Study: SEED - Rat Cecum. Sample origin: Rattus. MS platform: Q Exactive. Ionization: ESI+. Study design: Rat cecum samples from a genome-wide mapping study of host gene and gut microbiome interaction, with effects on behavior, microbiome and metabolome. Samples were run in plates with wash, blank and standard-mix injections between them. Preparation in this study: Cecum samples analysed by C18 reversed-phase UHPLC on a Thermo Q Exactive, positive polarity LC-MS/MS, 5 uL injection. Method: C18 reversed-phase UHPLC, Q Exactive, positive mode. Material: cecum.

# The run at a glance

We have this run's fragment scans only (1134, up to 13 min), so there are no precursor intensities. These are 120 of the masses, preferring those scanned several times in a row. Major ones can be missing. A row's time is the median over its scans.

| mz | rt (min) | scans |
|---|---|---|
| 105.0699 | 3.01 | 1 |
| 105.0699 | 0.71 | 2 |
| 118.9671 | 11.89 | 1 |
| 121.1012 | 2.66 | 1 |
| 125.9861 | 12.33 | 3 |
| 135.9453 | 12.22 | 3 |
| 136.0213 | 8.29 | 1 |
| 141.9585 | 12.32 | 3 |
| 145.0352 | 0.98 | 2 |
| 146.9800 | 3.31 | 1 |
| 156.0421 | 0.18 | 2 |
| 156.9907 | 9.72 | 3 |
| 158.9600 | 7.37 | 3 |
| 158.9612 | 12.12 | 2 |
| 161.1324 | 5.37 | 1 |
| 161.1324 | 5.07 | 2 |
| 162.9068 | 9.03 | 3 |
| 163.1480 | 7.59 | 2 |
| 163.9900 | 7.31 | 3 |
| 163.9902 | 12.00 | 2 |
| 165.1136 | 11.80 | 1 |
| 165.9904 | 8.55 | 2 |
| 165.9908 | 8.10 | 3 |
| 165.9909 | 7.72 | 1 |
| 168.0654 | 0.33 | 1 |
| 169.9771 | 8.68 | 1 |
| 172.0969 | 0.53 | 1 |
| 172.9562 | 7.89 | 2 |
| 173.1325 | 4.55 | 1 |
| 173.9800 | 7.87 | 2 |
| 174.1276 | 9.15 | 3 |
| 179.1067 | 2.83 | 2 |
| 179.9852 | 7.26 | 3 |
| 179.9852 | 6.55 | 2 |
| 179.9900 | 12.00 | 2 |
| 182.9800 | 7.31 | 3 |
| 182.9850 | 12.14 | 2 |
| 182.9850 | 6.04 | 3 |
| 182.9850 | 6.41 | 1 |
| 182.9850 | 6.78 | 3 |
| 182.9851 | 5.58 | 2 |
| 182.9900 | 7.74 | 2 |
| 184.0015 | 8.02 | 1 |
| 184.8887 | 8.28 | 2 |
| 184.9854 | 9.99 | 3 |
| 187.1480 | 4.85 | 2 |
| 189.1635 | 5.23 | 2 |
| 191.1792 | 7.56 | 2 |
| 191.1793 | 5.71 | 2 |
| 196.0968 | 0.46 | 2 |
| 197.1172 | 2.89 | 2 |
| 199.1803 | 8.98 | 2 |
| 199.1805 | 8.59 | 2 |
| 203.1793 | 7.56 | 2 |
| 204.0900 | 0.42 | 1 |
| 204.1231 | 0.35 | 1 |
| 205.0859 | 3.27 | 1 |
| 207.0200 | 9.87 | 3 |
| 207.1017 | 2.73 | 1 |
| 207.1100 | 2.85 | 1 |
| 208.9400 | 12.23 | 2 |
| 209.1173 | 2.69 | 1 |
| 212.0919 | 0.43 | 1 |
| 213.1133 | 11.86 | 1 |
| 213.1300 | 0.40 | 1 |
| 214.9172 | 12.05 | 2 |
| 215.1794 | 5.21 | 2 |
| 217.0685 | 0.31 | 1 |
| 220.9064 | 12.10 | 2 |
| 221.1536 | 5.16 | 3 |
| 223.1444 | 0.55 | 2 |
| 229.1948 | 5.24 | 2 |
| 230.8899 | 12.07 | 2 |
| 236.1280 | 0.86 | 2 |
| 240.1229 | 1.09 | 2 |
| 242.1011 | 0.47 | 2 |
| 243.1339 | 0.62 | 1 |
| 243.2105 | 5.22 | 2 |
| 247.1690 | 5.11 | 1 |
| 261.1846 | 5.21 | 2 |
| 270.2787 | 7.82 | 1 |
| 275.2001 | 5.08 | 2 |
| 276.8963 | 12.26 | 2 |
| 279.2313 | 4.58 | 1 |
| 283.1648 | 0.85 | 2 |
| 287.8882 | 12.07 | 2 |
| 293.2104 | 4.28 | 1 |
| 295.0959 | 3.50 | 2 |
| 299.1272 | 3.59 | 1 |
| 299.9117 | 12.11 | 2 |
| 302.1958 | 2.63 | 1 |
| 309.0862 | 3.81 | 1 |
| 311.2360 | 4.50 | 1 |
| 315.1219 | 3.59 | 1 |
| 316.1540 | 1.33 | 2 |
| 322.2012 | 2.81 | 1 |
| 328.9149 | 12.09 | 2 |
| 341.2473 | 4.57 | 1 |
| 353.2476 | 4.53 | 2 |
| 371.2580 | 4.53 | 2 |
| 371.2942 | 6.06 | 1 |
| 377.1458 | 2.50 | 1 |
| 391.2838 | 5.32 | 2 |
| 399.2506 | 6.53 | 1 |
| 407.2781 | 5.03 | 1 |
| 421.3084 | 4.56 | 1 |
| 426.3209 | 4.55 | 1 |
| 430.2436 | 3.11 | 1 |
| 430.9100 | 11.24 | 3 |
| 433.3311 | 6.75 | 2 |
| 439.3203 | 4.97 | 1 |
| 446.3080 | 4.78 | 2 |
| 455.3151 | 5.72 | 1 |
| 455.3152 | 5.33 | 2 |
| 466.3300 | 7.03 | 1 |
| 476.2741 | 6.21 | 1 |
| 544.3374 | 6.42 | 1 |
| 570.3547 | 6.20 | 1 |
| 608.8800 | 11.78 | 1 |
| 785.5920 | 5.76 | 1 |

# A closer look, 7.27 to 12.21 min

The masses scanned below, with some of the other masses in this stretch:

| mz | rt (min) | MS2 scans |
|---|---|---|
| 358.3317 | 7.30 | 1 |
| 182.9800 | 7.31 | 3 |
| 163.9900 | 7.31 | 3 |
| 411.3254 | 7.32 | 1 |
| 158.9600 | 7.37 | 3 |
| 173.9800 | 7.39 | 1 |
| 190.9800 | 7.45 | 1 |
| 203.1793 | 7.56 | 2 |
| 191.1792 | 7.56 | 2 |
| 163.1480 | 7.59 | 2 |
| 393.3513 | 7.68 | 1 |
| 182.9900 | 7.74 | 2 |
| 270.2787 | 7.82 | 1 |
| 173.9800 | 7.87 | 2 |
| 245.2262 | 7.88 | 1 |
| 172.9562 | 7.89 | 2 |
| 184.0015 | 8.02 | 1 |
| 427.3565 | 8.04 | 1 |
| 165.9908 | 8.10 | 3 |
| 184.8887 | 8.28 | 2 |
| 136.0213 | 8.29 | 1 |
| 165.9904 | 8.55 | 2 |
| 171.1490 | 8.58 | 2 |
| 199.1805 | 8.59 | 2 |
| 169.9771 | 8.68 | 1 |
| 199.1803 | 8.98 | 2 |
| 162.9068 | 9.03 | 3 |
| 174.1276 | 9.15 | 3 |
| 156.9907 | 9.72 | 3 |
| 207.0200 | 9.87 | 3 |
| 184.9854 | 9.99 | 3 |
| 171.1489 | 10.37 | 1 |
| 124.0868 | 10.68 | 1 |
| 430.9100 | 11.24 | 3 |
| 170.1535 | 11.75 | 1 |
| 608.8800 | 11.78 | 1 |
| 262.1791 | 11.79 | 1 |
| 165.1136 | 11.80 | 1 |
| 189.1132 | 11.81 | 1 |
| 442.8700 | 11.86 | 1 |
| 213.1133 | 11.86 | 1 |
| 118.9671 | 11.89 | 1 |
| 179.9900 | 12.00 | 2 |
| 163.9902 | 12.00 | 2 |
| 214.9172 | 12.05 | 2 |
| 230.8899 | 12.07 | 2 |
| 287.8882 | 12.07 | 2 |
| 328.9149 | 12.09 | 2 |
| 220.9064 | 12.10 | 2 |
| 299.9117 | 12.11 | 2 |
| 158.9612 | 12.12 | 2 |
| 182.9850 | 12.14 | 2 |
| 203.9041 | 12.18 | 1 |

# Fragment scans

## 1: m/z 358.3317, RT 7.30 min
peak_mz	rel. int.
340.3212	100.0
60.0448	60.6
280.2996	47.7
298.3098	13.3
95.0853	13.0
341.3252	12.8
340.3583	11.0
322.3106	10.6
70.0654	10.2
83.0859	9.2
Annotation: [M+H]+ of Cer 21:0;O2, C21H43NO3. Confidence 0.95.
Fragment ions:
- 340.3212 C21H42NO2+ loss of H2O
- 322.3106 C21H40NO+ loss of 2 H2O
- 298.3098 C19H40NO+ loss of C2H4O2
- 280.2996 C19H38N+ loss of C2H6O3
- 95.0853 C7H11+
- 83.0859 C6H11+
- 70.0654 C4H8N+
- 60.0448 C2H6NO+

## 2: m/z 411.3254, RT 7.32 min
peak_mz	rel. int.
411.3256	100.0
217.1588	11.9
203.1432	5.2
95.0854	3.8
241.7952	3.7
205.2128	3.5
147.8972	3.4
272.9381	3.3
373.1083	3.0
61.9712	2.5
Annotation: Best ion formula, uncertain: C28H43O2+. Confidence 0.73.
Fragment ions:
- 411.3256 C28H43O2+ (precursor)
- 217.1588 C15H21O+
- 203.1432 C14H19O+
- 95.0854 C7H11+

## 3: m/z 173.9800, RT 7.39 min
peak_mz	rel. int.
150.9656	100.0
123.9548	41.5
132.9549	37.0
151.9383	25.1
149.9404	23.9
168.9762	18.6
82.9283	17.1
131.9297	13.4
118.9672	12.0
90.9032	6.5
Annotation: Reads as inorganic or metal-containing ion. Confidence 0.80.

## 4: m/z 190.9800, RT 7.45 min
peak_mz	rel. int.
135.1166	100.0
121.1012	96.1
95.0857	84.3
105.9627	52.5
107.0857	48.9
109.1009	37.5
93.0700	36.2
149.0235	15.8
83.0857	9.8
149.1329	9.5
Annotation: No annotation.

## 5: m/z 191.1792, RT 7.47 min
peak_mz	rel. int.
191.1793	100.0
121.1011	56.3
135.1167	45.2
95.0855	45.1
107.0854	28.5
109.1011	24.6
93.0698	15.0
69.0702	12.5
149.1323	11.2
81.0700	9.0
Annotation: Composition C14H23+; not identified further. Confidence 1.00.
Fragment ions:
- 191.1793 C14H23+ (precursor)
- 149.1323 C11H17+ loss of C3H6
- 135.1167 C10H15+ loss of C4H8
- 121.1011 C9H13+ loss of C5H10
- 109.1011 C8H13+ loss of C6H10
- 107.0854 C8H11+ loss of C6H12
- 95.0855 C7H11+ loss of C7H12
- 93.0698 C7H9+ loss of C7H14
- 81.0700 C6H9+
- 69.0702 C5H9+

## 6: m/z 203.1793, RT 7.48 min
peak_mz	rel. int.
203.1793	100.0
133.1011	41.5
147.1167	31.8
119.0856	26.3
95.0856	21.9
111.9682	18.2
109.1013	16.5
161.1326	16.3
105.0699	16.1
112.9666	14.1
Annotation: Composition C15H23+; not identified further. Confidence 1.00.
Fragment ions:
- 203.1793 C15H23+ (precursor)
- 161.1326 C12H17+ loss of C3H6
- 147.1167 C11H15+ loss of C4H8
- 133.1011 C10H13+ loss of C5H10
- 119.0856 C9H11+ loss of C6H12
- 109.1013 C8H13+ loss of C7H10
- 105.0699 C8H9+ loss of C7H14
- 95.0856 C7H11+

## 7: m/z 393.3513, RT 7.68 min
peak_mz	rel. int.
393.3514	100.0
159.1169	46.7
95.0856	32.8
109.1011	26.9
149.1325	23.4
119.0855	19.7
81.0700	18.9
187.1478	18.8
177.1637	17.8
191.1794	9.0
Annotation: Best ion formula, uncertain: C29H45+. Confidence 0.81.
Fragment ions:
- 393.3514 C29H45+ (precursor)
- 191.1794 C14H23+
- 187.1478 C14H19+
- 177.1637 C13H21+
- 159.1169 C12H15+
- 149.1325 C11H17+
- 119.0855 C9H11+
- 109.1011 C8H13+
- 95.0856 C7H11+
- 81.0700 C6H9+

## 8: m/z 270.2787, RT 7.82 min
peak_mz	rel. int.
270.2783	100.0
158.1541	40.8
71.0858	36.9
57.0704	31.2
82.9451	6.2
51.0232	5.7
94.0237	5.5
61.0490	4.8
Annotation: Likely formula C17H35NO ([M+H]+, ion C17H36NO+). Confidence 0.96.
Candidates for C17H35NO [M+H]+, with the chance of each:
- N,N-bis(2-ethylhexyl)formamide, CCCCC(CC)CN(C=O)CC(CC)CCCC: 0.28
- N,N-dioctylformamide, CCCCCCCCN(C=O)CCCCCCCC: 0.06
- N-octylnonanamide, CCCCCCCCNC(=O)CCCCCCCC: 0.04
- something else: 0.62
Fragment ions:
- 270.2783 C17H36NO+ (precursor)
- 158.1541 C9H20NO+
- 71.0858 C5H11+
- 57.0704 C4H9+
- 51.0232 C4H3+

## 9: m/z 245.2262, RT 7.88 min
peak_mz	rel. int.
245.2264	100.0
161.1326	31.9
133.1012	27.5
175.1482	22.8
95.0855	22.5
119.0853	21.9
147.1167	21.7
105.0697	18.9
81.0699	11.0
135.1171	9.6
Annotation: Composition C18H29+; not identified further. Confidence 1.00.
Fragment ions:
- 245.2264 C18H29+ (precursor)
- 175.1482 C13H19+ loss of C5H10
- 161.1326 C12H17+ loss of C6H12
- 147.1167 C11H15+ loss of C7H14
- 135.1171 C10H15+
- 133.1012 C10H13+
- 119.0853 C9H11+
- 105.0697 C8H9+
- 95.0855 C7H11+
- 81.0699 C6H9+

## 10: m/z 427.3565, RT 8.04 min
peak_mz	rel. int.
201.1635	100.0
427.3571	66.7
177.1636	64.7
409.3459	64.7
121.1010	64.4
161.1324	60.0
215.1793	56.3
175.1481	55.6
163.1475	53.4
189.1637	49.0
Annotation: Composition C29H47O2+; not identified further. Confidence 1.00.
Fragment ions:
- 427.3571 C29H47O2+ (precursor)
- 409.3459 C29H45O+ loss of H2O
- 215.1793 C16H23+
- 201.1635 C15H21+
- 189.1637 C14H21+
- 177.1636 C13H21+
- 175.1481 C13H19+
- 163.1475 C12H19+
- 161.1324 C12H17+
- 121.1010 C9H13+

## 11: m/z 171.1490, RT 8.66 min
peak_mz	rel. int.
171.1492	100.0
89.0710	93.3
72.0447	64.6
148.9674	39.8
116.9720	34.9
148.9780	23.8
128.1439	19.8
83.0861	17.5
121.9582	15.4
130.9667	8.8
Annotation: Likely formula C9H18N2O ([M+H]+, ion C9H19N2O+). Confidence 0.95.
Candidates for C9H18N2O [M+H]+, with the chance of each:
- 3-Cyclohexyl-1,1-dimethylurea, CN(C)C(=O)NC1CCCCC1: 0.31
- something else: 0.69
Fragment ions:
- 171.1492 C9H19N2O+ (precursor)
- 128.1439 C8H18N+ loss of HNCO
- 89.0710 C3H9N2O+ loss of C6H10
- 83.0861 C6H11+ loss of C3H8N2O
- 72.0447 C3H6NO+ loss of C6H13N

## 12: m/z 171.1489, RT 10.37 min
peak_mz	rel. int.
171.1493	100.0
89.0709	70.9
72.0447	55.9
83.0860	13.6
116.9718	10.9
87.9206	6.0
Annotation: Likely formula C9H18N2O ([M+H]+, ion C9H19N2O+). Confidence 0.94.
Candidates for C9H18N2O [M+H]+, with the chance of each:
- 3-Cyclohexyl-1,1-dimethylurea, CN(C)C(=O)NC1CCCCC1: 0.35
- something else: 0.65
Fragment ions:
- 171.1493 C9H19N2O+ (precursor)
- 89.0709 C3H9N2O+ loss of C6H10
- 83.0860 C6H11+ loss of C3H8N2O
- 72.0447 C3H6NO+ loss of C6H13N

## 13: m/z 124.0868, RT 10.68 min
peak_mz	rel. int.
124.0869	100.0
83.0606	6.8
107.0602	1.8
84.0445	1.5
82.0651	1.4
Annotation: Composition C6H10N3+; not identified further. Confidence 1.00.
Fragment ions:
- 124.0869 C6H10N3+ (precursor)
- 107.0602 C6H7N2+ loss of NH3
- 83.0606 C4H7N2+ loss of C2H3N
- 82.0651 C5H8N+ loss of CH2N2

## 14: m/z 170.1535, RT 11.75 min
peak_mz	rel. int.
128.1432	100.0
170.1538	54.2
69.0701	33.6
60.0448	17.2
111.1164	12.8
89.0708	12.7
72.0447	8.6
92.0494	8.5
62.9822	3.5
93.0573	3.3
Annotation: Composition C10H20NO+; not identified further. Confidence 1.00.
Fragment ions:
- 170.1538 C10H20NO+ (precursor)
- 128.1432 C8H18N+ loss of C2H2O
- 111.1164 C8H15+ loss of C2H5NO
- 72.0447 C3H6NO+ loss of C7H14
- 69.0701 C5H9+
- 60.0448 C2H6NO+

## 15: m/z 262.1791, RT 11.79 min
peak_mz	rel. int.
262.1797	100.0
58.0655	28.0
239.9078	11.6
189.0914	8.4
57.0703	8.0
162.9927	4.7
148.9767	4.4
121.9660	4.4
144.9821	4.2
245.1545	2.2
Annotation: Composition C16H24NO2+; not identified further. This scan alone may not settle the call. Confidence 0.92.
Candidates for C16H25NO3 [M+H-H2O]+, with the chance of each:
- Axomadol, COc1cccc(C2(O)CC(O)CCC2CN(C)C)c1: 0.28
- something else: 0.72
Fragment ions:
- 262.1797 C16H24NO2+ (precursor)
- 245.1545 C16H21O2+ loss of NH3
- 189.0914 C12H13O2+ loss of C4H11N
- 58.0655 C3H8N+
- 57.0703 C4H9+

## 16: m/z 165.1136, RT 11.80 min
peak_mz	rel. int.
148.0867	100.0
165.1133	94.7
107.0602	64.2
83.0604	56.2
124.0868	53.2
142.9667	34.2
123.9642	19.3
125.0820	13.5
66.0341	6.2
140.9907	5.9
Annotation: Composition C8H13N4+; not identified further. Confidence 1.00.
Fragment ions:
- 165.1133 C8H13N4+ (precursor)
- 148.0867 C8H10N3+ loss of NH3
- 125.0820 C5H9N4+ loss of C3H4
- 124.0868 C6H10N3+ loss of C2H3N
- 107.0602 C6H7N2+ loss of C2H6N2
- 83.0604 C4H7N2+ loss of C4H6N2
- 66.0341 C4H4N+ loss of C4H9N3

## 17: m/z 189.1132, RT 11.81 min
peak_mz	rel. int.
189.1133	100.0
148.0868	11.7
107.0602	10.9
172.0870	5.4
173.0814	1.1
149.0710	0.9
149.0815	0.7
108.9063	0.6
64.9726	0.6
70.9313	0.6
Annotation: Composition C10H13N4+; not identified further. Confidence 0.99.
Fragment ions:
- 189.1133 C10H13N4+ (precursor)
- 173.0814 C9H9N4+ loss of CH4
- 172.0870 C10H10N3+ loss of NH3
- 149.0815 C7H9N4+ loss of C3H4
- 148.0868 C8H10N3+ loss of C2H3N
- 107.0602 C6H7N2+ loss of C4H6N2

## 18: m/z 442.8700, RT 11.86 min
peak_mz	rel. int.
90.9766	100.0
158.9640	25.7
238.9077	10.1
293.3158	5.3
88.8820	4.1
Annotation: Likely salt cluster ion: C2H3N2O12F3PNa3K+. Confidence 0.86.

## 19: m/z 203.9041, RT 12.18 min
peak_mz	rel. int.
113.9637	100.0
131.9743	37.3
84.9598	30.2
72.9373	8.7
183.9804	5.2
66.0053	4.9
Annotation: Reads as inorganic or metal-containing ion. Confidence 0.80.

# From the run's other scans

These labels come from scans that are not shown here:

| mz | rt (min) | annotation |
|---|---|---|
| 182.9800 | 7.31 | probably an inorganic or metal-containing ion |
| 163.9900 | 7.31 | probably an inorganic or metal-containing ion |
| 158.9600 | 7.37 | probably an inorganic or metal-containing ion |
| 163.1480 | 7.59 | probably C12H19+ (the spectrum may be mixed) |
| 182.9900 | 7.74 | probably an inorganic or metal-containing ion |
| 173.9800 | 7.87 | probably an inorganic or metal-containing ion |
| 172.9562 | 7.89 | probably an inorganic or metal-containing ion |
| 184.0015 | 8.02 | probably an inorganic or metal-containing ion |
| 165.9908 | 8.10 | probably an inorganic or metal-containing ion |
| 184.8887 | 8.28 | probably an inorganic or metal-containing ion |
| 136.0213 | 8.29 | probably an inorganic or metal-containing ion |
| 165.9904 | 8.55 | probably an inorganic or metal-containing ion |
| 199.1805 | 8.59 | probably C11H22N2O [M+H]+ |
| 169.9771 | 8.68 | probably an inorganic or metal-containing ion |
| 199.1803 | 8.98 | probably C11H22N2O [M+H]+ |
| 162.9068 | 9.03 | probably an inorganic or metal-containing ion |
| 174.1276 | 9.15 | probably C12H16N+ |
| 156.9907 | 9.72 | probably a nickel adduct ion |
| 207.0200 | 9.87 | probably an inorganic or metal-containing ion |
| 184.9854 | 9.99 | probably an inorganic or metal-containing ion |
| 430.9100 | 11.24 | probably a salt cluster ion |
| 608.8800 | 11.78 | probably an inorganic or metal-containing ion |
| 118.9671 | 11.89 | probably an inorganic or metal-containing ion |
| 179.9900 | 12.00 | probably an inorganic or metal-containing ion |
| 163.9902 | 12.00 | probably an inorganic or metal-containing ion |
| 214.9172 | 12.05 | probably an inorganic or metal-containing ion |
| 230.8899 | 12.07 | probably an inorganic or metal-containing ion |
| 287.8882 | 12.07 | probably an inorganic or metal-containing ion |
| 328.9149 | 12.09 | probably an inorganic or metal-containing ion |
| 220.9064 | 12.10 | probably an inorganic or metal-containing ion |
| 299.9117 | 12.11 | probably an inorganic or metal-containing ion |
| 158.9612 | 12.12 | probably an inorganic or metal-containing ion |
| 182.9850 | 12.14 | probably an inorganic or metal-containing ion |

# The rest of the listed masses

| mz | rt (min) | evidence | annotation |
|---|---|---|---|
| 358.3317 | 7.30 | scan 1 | Cer 21:0;O2, C21H43NO3 [M+H]+ |
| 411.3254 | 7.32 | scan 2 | tentatively C28H43O2+ |
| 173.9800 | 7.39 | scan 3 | probably an inorganic or metal-containing ion |
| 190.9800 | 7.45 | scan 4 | unknown |
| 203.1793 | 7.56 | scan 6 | C15H23+ |
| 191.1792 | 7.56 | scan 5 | C14H23+ |
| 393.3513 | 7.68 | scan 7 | tentatively C29H45+ |
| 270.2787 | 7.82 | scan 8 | probably C17H35NO [M+H]+ |
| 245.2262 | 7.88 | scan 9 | C18H29+ |
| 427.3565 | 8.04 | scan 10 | C29H47O2+ |
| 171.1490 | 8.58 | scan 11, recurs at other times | probably C9H18N2O [M+H]+ (perhaps background, or a peak's tail) |
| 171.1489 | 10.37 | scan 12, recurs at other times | probably C9H18N2O [M+H]+ (perhaps background, or a peak's tail) |
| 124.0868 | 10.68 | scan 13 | C6H10N3+ |
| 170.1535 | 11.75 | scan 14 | C10H20NO+ |
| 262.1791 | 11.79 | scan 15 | probably C16H24NO2+ |
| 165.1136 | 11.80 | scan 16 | C8H13N4+ |
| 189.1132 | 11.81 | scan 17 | C10H13N4+ |
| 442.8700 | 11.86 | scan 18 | probably a salt cluster ion |
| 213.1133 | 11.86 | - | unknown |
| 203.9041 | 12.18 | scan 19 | probably an inorganic or metal-containing ion |